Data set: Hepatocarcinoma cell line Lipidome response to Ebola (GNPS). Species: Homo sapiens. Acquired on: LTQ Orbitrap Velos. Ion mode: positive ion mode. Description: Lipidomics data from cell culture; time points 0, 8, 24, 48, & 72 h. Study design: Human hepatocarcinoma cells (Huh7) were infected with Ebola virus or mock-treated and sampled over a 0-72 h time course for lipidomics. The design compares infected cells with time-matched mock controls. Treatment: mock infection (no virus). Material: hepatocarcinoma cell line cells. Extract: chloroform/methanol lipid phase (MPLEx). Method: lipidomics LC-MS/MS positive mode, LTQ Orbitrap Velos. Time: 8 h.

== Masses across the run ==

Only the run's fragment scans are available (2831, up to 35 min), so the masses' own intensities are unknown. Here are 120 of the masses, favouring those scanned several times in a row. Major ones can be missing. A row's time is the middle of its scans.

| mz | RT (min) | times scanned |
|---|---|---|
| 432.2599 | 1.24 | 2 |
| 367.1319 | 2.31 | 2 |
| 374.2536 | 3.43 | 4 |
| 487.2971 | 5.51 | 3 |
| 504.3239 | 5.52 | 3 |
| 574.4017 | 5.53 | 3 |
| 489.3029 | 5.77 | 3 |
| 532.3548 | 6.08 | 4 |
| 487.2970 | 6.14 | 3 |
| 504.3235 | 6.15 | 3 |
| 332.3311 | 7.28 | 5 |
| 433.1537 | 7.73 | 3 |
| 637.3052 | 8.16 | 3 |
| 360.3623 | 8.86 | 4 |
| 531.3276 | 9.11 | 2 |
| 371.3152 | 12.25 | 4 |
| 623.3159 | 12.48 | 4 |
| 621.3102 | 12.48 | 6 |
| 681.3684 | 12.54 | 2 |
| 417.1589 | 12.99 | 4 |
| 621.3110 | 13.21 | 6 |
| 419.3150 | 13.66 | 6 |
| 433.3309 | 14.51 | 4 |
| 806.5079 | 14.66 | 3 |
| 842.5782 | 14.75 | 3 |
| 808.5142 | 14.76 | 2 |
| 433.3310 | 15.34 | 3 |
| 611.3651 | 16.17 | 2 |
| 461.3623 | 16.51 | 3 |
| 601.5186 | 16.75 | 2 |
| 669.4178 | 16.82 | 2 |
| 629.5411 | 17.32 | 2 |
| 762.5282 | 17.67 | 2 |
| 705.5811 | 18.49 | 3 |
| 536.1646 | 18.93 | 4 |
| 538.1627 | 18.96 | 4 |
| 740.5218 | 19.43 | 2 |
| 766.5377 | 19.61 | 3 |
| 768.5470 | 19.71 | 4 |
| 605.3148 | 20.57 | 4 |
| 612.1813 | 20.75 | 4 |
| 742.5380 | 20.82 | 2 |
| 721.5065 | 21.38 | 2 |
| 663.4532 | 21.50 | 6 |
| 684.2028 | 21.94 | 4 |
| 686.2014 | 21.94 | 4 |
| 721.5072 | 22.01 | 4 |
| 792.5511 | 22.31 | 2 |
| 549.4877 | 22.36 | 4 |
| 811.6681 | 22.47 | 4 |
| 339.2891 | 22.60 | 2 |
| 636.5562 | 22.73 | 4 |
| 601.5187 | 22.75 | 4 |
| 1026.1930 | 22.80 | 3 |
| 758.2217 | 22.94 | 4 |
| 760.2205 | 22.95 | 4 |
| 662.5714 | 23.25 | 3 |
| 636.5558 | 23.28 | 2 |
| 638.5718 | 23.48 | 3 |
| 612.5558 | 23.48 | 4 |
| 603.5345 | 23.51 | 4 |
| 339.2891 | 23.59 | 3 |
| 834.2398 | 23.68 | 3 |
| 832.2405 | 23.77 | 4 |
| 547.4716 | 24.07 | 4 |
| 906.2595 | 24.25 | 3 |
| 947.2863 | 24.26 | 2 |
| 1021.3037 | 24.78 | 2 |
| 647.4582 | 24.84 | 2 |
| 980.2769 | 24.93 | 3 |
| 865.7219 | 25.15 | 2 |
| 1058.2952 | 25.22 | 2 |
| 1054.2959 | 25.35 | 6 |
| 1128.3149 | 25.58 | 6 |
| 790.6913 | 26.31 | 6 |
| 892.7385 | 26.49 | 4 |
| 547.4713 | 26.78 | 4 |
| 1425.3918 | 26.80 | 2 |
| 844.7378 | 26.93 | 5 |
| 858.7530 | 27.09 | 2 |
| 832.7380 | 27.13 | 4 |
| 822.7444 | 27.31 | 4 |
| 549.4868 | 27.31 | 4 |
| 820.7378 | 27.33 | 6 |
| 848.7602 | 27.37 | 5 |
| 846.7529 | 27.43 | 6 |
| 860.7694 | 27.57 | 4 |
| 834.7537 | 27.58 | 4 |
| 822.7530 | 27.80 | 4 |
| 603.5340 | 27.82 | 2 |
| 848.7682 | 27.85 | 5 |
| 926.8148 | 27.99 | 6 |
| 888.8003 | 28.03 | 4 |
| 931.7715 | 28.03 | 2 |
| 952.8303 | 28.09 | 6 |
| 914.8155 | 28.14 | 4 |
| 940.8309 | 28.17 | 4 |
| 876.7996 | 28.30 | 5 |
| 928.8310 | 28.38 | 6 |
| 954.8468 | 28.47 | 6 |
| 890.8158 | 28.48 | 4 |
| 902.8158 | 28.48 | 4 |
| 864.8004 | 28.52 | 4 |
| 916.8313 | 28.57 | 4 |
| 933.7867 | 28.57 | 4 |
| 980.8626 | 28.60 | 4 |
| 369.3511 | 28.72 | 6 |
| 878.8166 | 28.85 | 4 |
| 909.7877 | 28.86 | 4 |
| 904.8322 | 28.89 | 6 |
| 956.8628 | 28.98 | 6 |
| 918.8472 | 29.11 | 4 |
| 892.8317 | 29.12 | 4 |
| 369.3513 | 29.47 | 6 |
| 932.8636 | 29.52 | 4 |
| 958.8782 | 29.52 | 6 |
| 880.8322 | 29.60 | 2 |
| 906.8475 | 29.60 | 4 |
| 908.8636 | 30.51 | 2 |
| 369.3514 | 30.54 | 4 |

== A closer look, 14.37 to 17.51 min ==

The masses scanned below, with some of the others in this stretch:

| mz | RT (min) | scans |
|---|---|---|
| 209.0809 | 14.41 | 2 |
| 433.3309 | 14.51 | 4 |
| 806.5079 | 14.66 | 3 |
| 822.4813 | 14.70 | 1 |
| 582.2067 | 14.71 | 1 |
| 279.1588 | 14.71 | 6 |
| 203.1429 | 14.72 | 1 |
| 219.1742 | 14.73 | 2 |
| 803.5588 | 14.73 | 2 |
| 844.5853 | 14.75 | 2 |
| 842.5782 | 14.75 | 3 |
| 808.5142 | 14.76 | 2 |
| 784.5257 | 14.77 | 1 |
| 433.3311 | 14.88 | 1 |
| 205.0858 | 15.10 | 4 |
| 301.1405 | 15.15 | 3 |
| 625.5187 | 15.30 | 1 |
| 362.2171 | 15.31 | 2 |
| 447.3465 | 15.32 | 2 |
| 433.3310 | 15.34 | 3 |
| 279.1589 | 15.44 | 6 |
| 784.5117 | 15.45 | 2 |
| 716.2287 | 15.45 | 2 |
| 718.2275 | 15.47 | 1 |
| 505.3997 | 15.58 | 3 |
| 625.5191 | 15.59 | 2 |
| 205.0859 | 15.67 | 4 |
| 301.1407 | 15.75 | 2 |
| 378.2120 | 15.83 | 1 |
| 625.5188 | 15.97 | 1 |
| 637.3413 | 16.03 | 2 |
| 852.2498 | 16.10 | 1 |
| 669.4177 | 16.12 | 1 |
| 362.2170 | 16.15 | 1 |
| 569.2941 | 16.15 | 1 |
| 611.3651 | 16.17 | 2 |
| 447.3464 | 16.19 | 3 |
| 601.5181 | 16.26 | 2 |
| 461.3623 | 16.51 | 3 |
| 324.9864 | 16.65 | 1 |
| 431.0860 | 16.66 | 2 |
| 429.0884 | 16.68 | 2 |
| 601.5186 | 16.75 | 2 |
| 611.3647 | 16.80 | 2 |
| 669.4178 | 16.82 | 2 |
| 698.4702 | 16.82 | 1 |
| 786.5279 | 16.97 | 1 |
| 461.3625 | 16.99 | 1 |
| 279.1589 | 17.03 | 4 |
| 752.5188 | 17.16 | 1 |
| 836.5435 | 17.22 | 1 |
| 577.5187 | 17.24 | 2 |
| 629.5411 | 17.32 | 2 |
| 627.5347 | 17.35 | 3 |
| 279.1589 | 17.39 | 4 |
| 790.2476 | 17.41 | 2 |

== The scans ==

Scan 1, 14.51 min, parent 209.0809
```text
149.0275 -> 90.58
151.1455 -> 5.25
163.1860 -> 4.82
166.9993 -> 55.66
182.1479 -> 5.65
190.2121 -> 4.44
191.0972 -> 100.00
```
Tentative composition C11H13O4+. This scan alone may not settle the call. Some main peaks are unassigned, so the spectrum may be mixed.

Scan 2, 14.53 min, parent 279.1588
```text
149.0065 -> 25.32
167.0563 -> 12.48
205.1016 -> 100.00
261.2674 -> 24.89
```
Ion formula C16H23O4+; adduct and structure open. This scan alone may not settle the call.

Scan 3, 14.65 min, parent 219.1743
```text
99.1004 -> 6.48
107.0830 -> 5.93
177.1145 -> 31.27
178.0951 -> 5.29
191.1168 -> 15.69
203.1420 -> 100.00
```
Tentative composition C15H23O+. This scan alone may not settle the call.

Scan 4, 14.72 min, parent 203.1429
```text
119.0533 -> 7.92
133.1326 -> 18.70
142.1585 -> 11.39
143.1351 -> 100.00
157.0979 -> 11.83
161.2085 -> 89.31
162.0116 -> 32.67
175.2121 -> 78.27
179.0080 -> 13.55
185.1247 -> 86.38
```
Tentative composition C14H19O+. This scan alone may not settle the call. Some main peaks are unassigned, so the spectrum may be mixed.

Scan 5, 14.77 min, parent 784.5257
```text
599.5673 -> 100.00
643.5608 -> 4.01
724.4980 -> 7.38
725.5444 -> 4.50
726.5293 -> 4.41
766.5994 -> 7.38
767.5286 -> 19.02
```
Tentative composition C48H70N3O6+. Another ion of the same compound would help confirm this. Some main peaks are unassigned, so the spectrum may be mixed.

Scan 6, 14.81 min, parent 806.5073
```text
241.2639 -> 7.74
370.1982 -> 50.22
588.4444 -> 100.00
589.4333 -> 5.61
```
Likely formula C48H69N3O6 ([M+Na]+, ion C48H69N3NaO6+). Estimated probability 0.75. Class: Benzene and substituted derivatives. This scan alone may not settle the call.

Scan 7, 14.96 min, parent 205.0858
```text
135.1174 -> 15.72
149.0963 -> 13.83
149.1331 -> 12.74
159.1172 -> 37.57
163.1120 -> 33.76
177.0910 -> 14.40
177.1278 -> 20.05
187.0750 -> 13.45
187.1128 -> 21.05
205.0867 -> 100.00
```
Neutral losses: H2O to 187.0750, CO to 177.0910. Tentative composition C12H13O3+. This scan alone may not settle the call.

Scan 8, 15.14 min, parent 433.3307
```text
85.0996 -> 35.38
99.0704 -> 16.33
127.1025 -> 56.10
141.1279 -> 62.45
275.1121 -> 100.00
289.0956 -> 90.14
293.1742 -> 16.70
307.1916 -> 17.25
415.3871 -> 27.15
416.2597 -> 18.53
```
Fragment formulas: 307.1916 C18H27O4+, 293.1742 C17H25O4+, 141.1279 C9H17O+. Tentative composition C27H45O4+. Some main peaks are unassigned, so the spectrum may be mixed.

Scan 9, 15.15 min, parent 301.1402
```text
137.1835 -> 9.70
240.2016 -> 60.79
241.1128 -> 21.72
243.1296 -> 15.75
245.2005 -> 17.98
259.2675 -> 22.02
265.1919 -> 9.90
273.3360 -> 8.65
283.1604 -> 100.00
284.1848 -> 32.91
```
Tentative composition C16H22NaO4+. This scan alone may not settle the call. Some main peaks are unassigned, so the spectrum may be mixed.

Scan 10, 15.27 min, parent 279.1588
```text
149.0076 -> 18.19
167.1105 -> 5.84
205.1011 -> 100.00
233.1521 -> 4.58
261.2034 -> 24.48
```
Tentative composition C16H23O4+.

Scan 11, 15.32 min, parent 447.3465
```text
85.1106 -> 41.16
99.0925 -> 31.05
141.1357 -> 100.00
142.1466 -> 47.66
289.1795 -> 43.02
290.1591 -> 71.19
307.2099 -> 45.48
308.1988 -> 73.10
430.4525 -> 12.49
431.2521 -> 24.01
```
Tentative composition C28H47O4+. Some main peaks are unassigned, so the spectrum may be mixed.

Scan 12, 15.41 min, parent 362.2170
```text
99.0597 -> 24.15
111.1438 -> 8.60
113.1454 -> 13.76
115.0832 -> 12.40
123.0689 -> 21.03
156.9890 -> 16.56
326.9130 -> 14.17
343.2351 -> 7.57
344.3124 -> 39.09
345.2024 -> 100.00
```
Ion formula C17H32NO7+; adduct and structure open. This scan alone may not settle the call. Some main peaks are unassigned, so the spectrum may be mixed.

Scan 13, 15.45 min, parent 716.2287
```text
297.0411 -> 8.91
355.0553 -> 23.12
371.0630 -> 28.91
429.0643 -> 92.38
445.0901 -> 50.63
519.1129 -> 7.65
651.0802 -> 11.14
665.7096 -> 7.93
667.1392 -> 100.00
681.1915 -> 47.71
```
Reads as siloxane background ion. This scan alone may not settle the call. Estimated probability 0.93.

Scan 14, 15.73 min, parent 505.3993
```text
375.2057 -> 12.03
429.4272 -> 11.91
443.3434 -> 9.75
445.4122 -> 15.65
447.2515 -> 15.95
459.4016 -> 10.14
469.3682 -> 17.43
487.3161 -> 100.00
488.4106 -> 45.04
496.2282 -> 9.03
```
Tentative composition C30H53N2O4+. This scan alone may not settle the call. Some main peaks are unassigned, so the spectrum may be mixed.

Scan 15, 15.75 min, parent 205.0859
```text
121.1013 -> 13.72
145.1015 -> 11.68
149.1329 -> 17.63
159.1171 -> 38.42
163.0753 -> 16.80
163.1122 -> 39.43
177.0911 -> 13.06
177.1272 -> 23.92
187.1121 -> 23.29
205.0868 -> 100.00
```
Neutral losses: CO to 177.0911, C2H2O to 163.0753. Tentative composition C12H13O3+. This scan alone may not settle the call.

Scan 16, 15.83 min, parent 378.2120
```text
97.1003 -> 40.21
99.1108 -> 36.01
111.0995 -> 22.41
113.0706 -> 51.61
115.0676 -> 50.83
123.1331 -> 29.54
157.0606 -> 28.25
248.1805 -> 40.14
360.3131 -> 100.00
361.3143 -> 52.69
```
By mass alone: 157.0606 C6H9N2O3+, 113.0706 C5H9N2O+. Formula: undetermined. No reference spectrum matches.

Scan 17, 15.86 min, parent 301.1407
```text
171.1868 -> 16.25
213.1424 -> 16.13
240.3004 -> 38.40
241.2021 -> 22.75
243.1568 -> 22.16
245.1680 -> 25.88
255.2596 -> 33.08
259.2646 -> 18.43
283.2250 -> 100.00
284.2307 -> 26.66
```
Ion formula C16H22NaO4+; adduct and structure open. Another ion of the same compound would help confirm this. Some main peaks are unassigned, so the spectrum may be mixed.

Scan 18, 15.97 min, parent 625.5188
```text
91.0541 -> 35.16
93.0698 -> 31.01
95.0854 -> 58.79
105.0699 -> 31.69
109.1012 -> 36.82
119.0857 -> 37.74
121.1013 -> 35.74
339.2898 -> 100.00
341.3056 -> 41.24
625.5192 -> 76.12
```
Fragment formulas: 339.2898 C21H39O3+, 95.0854 C7H11+. Tentative composition C41H69O4+.

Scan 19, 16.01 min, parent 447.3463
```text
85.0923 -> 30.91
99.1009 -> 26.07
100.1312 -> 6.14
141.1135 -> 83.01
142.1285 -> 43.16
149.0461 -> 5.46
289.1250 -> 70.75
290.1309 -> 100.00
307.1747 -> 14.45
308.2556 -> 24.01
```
Tentative composition C28H47O4+. This scan alone may not settle the call. Some main peaks are unassigned, so the spectrum may be mixed.

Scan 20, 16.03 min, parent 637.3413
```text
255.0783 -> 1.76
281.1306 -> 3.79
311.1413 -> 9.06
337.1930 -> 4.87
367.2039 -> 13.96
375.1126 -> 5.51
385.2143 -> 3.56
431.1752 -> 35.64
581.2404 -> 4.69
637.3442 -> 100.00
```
Formula candidates: C34H55O7P2+ 0.36. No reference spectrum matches.

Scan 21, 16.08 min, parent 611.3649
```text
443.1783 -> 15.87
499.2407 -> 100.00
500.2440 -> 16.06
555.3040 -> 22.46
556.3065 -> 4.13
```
Neutral losses: C4H8 to 555.3040. Assigned ions: 555.3040 C36H44O3P+, 499.2407 C32H36O3P+. Tentative composition C40H52O3P+. Estimated probability 0.66. Class: Benzene and substituted derivatives.
Structure candidates for C40H51O3P [M+H]+, most likely first: 0.10 CC(C)(C)c1ccc(OP(Oc2ccc(-c3ccccc3)cc2)Oc2ccc(C(C)(C)C)cc2C(C)(C)C)c(C(C)(C)C)c1 (in silico); 0.90 not listed

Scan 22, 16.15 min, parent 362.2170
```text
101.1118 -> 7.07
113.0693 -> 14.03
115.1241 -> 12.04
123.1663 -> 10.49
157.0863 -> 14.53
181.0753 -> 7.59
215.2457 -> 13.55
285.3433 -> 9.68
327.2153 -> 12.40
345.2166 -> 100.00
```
Ion formula C17H32NO7+; adduct and structure open. This scan alone may not settle the call.

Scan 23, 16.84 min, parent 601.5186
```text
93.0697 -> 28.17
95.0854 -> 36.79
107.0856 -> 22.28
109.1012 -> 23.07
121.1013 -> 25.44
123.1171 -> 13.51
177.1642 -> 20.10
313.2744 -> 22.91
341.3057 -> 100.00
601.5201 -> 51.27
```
Assigned product ions: 341.3057 C21H41O3+, 95.0854 C7H11+. Tentative composition C39H69O4+.

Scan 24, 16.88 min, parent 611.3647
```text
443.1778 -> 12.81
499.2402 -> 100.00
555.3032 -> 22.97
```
Neutral losses: C4H8 to 555.3032. Assigned product ions: 555.3032 C36H44O3P+, 499.2402 C32H36O3P+. Tentative composition C40H52O3P+. Estimated probability 0.66. Class: Benzene and substituted derivatives.
Structure candidates for C40H51O3P [M+H]+, most likely first: 0.10 CC(C)(C)c1ccc(OP(Oc2ccc(-c3ccccc3)cc2)Oc2ccc(C(C)(C)C)cc2C(C)(C)C)c(C(C)(C)C)c1 (in silico); 0.90 not listed

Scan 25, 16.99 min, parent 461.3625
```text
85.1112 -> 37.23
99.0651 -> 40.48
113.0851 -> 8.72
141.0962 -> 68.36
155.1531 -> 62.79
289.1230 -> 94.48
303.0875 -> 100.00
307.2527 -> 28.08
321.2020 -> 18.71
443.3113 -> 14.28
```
Tentative composition C29H49O4+. This scan alone may not settle the call. Some main peaks are unassigned, so the spectrum may be mixed.

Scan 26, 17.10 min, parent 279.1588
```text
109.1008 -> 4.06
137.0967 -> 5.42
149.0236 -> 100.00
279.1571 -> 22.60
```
Likely formula C16H22O4 ([M+H]+, ion C16H23O4+). Estimated probability 0.95. Class: Benzene and substituted derivatives.

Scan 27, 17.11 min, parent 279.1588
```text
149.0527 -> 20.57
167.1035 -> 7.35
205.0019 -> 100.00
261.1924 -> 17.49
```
Ion formula C16H23O4+; adduct and structure open. This scan alone may not settle the call. Some main peaks are unassigned, so the spectrum may be mixed.

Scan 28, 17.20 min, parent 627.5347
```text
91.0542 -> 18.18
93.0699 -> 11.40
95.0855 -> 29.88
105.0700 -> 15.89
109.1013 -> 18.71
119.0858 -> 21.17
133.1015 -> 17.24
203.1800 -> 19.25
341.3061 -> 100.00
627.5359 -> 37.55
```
Peaks explained: 341.3061 C21H41O3+, 203.1800 C15H23+, 119.0858 C9H11+, 109.1013 C8H13+, 95.0855 C7H11+, 91.0542 C7H7+. Tentative composition C41H71O4+.

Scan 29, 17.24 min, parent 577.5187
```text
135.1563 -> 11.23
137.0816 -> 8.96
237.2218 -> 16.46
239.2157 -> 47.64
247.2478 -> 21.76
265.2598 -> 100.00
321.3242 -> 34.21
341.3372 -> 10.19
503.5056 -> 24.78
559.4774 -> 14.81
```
Ion formula C37H69O4+; adduct and structure open. This scan alone may not settle the call.

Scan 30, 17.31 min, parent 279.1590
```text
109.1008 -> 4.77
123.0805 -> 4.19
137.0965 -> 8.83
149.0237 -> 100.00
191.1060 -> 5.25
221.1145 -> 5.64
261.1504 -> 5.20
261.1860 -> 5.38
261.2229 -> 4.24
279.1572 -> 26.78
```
Assigned product ions: 149.0237 C8H5O3+, 137.0965 C9H13O+. Likely formula C16H22O4 ([M+H]+, ion C16H23O4+). Estimated probability 0.88. Class: Benzene and substituted derivatives.
Structure candidates for C16H22O4 [M+H]+, most likely first: 0.13 Dibutyl phthalate, CCCCOC(=O)c1ccccc1C(=O)OCCCC; 0.05 Octyl hydrogen phthalate, CCCCCCCCOC(=O)c1ccccc1C(=O)O; 0.04 Diisobutyl phthalate, CC(C)COC(=O)c1ccccc1C(=O)OCC(C)C; 0.78 not listed

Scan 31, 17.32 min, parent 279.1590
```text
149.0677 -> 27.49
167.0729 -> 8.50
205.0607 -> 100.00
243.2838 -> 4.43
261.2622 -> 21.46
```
Ion formula C16H23O4+; adduct and structure open. This scan alone may not settle the call. Some main peaks are unassigned, so the spectrum may be mixed.

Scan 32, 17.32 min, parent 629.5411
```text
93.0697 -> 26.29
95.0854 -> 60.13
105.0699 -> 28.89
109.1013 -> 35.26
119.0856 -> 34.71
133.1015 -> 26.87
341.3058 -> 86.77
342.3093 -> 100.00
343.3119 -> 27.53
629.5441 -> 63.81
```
By mass alone: 133.1015 C10H13+, 119.0856 C9H11+, 109.1013 C8H13+, 105.0699 C8H9+, 95.0854 C7H11+. Formula: undetermined. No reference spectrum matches.

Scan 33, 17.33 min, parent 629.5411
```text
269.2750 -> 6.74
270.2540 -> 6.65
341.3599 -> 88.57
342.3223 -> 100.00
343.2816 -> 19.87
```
Tentative composition C41H71O4+. The selected precursor is its M+2 isotope peak.

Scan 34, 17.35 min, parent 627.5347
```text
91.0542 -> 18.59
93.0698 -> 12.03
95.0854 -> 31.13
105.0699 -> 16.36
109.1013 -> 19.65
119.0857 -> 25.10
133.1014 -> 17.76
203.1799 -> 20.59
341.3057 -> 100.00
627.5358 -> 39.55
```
Fragment formulas: 341.3057 C21H41O3+, 203.1799 C15H23+, 119.0857 C9H11+, 95.0854 C7H11+. Tentative composition C41H71O4+.

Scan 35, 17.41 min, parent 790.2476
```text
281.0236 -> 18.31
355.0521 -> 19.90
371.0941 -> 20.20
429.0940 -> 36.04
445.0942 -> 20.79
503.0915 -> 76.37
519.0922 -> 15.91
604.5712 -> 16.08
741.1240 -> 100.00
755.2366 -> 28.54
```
Reads as siloxane background ion. This scan alone may not settle the call. Estimated probability 0.93.

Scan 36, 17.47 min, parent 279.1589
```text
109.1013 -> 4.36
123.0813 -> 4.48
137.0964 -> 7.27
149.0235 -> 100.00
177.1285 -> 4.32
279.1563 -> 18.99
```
Fragment formulas: 149.0235 C8H5O3+, 137.0964 C9H13O+, 123.0813 C8H11O+. [M+H]+ of C16H22O4; a weak lead is Dibutyl phthalate, CCCCOC(=O)c1ccccc1C(=O)OCCCC or something close to it. Estimated probability 0.50. Class: Benzene and substituted derivatives.

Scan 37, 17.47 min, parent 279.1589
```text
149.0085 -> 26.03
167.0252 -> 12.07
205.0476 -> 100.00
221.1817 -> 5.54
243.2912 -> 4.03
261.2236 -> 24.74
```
Ion formula C16H23O4+; adduct and structure open. This scan alone may not settle the call. Some main peaks are unassigned, so the spectrum may be mixed.

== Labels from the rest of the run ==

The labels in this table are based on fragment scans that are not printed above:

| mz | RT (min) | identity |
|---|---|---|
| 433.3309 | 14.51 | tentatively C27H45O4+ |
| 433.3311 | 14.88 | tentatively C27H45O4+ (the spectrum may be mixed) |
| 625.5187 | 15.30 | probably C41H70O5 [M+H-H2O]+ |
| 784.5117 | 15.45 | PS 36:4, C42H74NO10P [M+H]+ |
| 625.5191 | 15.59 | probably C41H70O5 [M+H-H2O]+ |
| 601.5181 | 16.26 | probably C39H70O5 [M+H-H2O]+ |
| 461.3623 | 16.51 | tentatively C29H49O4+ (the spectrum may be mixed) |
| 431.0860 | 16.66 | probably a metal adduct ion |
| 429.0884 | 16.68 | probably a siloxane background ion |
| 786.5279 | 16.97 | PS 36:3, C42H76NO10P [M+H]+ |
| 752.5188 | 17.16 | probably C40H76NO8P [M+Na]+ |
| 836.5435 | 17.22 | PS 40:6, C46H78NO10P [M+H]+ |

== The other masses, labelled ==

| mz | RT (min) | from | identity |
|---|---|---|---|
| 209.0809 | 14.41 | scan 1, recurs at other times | tentatively C11H13O4+ (the spectrum may be mixed) (perhaps background, or a peak's tail) |
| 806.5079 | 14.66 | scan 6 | probably C48H69N3O6 [M+Na]+ |
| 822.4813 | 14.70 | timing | probably [M+K]+ of the molecule that gives 806.5079 (C48H69N3O6) |
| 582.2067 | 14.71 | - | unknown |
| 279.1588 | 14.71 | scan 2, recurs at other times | probably C16H23O4+ (perhaps background, or a peak's tail) |
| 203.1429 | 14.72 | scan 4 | tentatively C14H19O+ (the spectrum may be mixed) |
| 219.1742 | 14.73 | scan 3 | tentatively C15H23O+ |
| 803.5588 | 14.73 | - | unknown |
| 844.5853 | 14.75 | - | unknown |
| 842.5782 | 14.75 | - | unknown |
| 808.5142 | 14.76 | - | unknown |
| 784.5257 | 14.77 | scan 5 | tentatively C48H70N3O6+ (the spectrum may be mixed) |
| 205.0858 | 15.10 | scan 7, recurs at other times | tentatively C12H13O3+ (perhaps background, or a peak's tail) |
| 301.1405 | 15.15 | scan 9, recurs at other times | tentatively C16H22NaO4+ (the spectrum may be mixed) (perhaps background, or a peak's tail) |
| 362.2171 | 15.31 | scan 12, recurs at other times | probably C17H32NO7+ (the spectrum may be mixed) (perhaps background, or a peak's tail) |
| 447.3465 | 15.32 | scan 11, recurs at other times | tentatively C28H47O4+ (the spectrum may be mixed) (perhaps background, or a peak's tail) |
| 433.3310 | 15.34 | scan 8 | tentatively C27H45O4+ (the spectrum may be mixed) |
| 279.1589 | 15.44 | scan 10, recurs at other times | tentatively C16H23O4+ (perhaps background, or a peak's tail) |
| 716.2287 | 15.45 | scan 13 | probably a siloxane background ion |
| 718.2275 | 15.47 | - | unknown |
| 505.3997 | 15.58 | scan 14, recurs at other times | tentatively C30H53N2O4+ (the spectrum may be mixed) (perhaps background, or a peak's tail) |
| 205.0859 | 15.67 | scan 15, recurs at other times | tentatively C12H13O3+ (perhaps background, or a peak's tail) |
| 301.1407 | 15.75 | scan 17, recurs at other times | probably C16H22NaO4+ (the spectrum may be mixed) (perhaps background, or a peak's tail) |
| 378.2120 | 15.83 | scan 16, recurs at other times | unknown (perhaps background, or a peak's tail) |
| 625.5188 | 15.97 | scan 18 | tentatively C41H69O4+ |
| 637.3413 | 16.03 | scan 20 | unknown |
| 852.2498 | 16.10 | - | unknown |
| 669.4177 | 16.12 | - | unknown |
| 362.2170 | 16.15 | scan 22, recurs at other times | probably C17H32NO7+ (perhaps background, or a peak's tail) |
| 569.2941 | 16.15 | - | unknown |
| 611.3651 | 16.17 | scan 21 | tentatively C40H52O3P+ |
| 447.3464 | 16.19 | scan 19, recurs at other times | tentatively C28H47O4+ (the spectrum may be mixed) (perhaps background, or a peak's tail) |
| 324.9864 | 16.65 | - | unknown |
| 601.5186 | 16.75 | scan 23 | tentatively C39H69O4+ |
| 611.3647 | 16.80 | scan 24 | tentatively C40H52O3P+ |
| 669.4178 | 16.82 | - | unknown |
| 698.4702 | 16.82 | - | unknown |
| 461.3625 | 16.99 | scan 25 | tentatively C29H49O4+ (the spectrum may be mixed) |
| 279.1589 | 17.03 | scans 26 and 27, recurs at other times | probably C16H22O4 [M+H]+ (perhaps background, or a peak's tail) |
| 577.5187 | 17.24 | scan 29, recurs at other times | probably C37H69O4+ (perhaps background, or a peak's tail) |
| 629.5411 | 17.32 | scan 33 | perhaps an isotope peak of C41H71O4+ |
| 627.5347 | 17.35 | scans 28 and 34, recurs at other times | tentatively C41H71O4+ (perhaps background, or a peak's tail) |
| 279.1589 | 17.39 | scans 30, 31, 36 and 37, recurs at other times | tentatively Dibutyl phthalate or an isomer, C16H22O4 [M+H]+, usually a lab contaminant (perhaps background, or a peak's tail) |
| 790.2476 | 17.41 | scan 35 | probably a siloxane background ion |

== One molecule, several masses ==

- At 14.66 min, 2 masses probably come from one molecule, C48H69N3O6: 806.5079 [M+Na]+ and 822.4813 [M+K]+.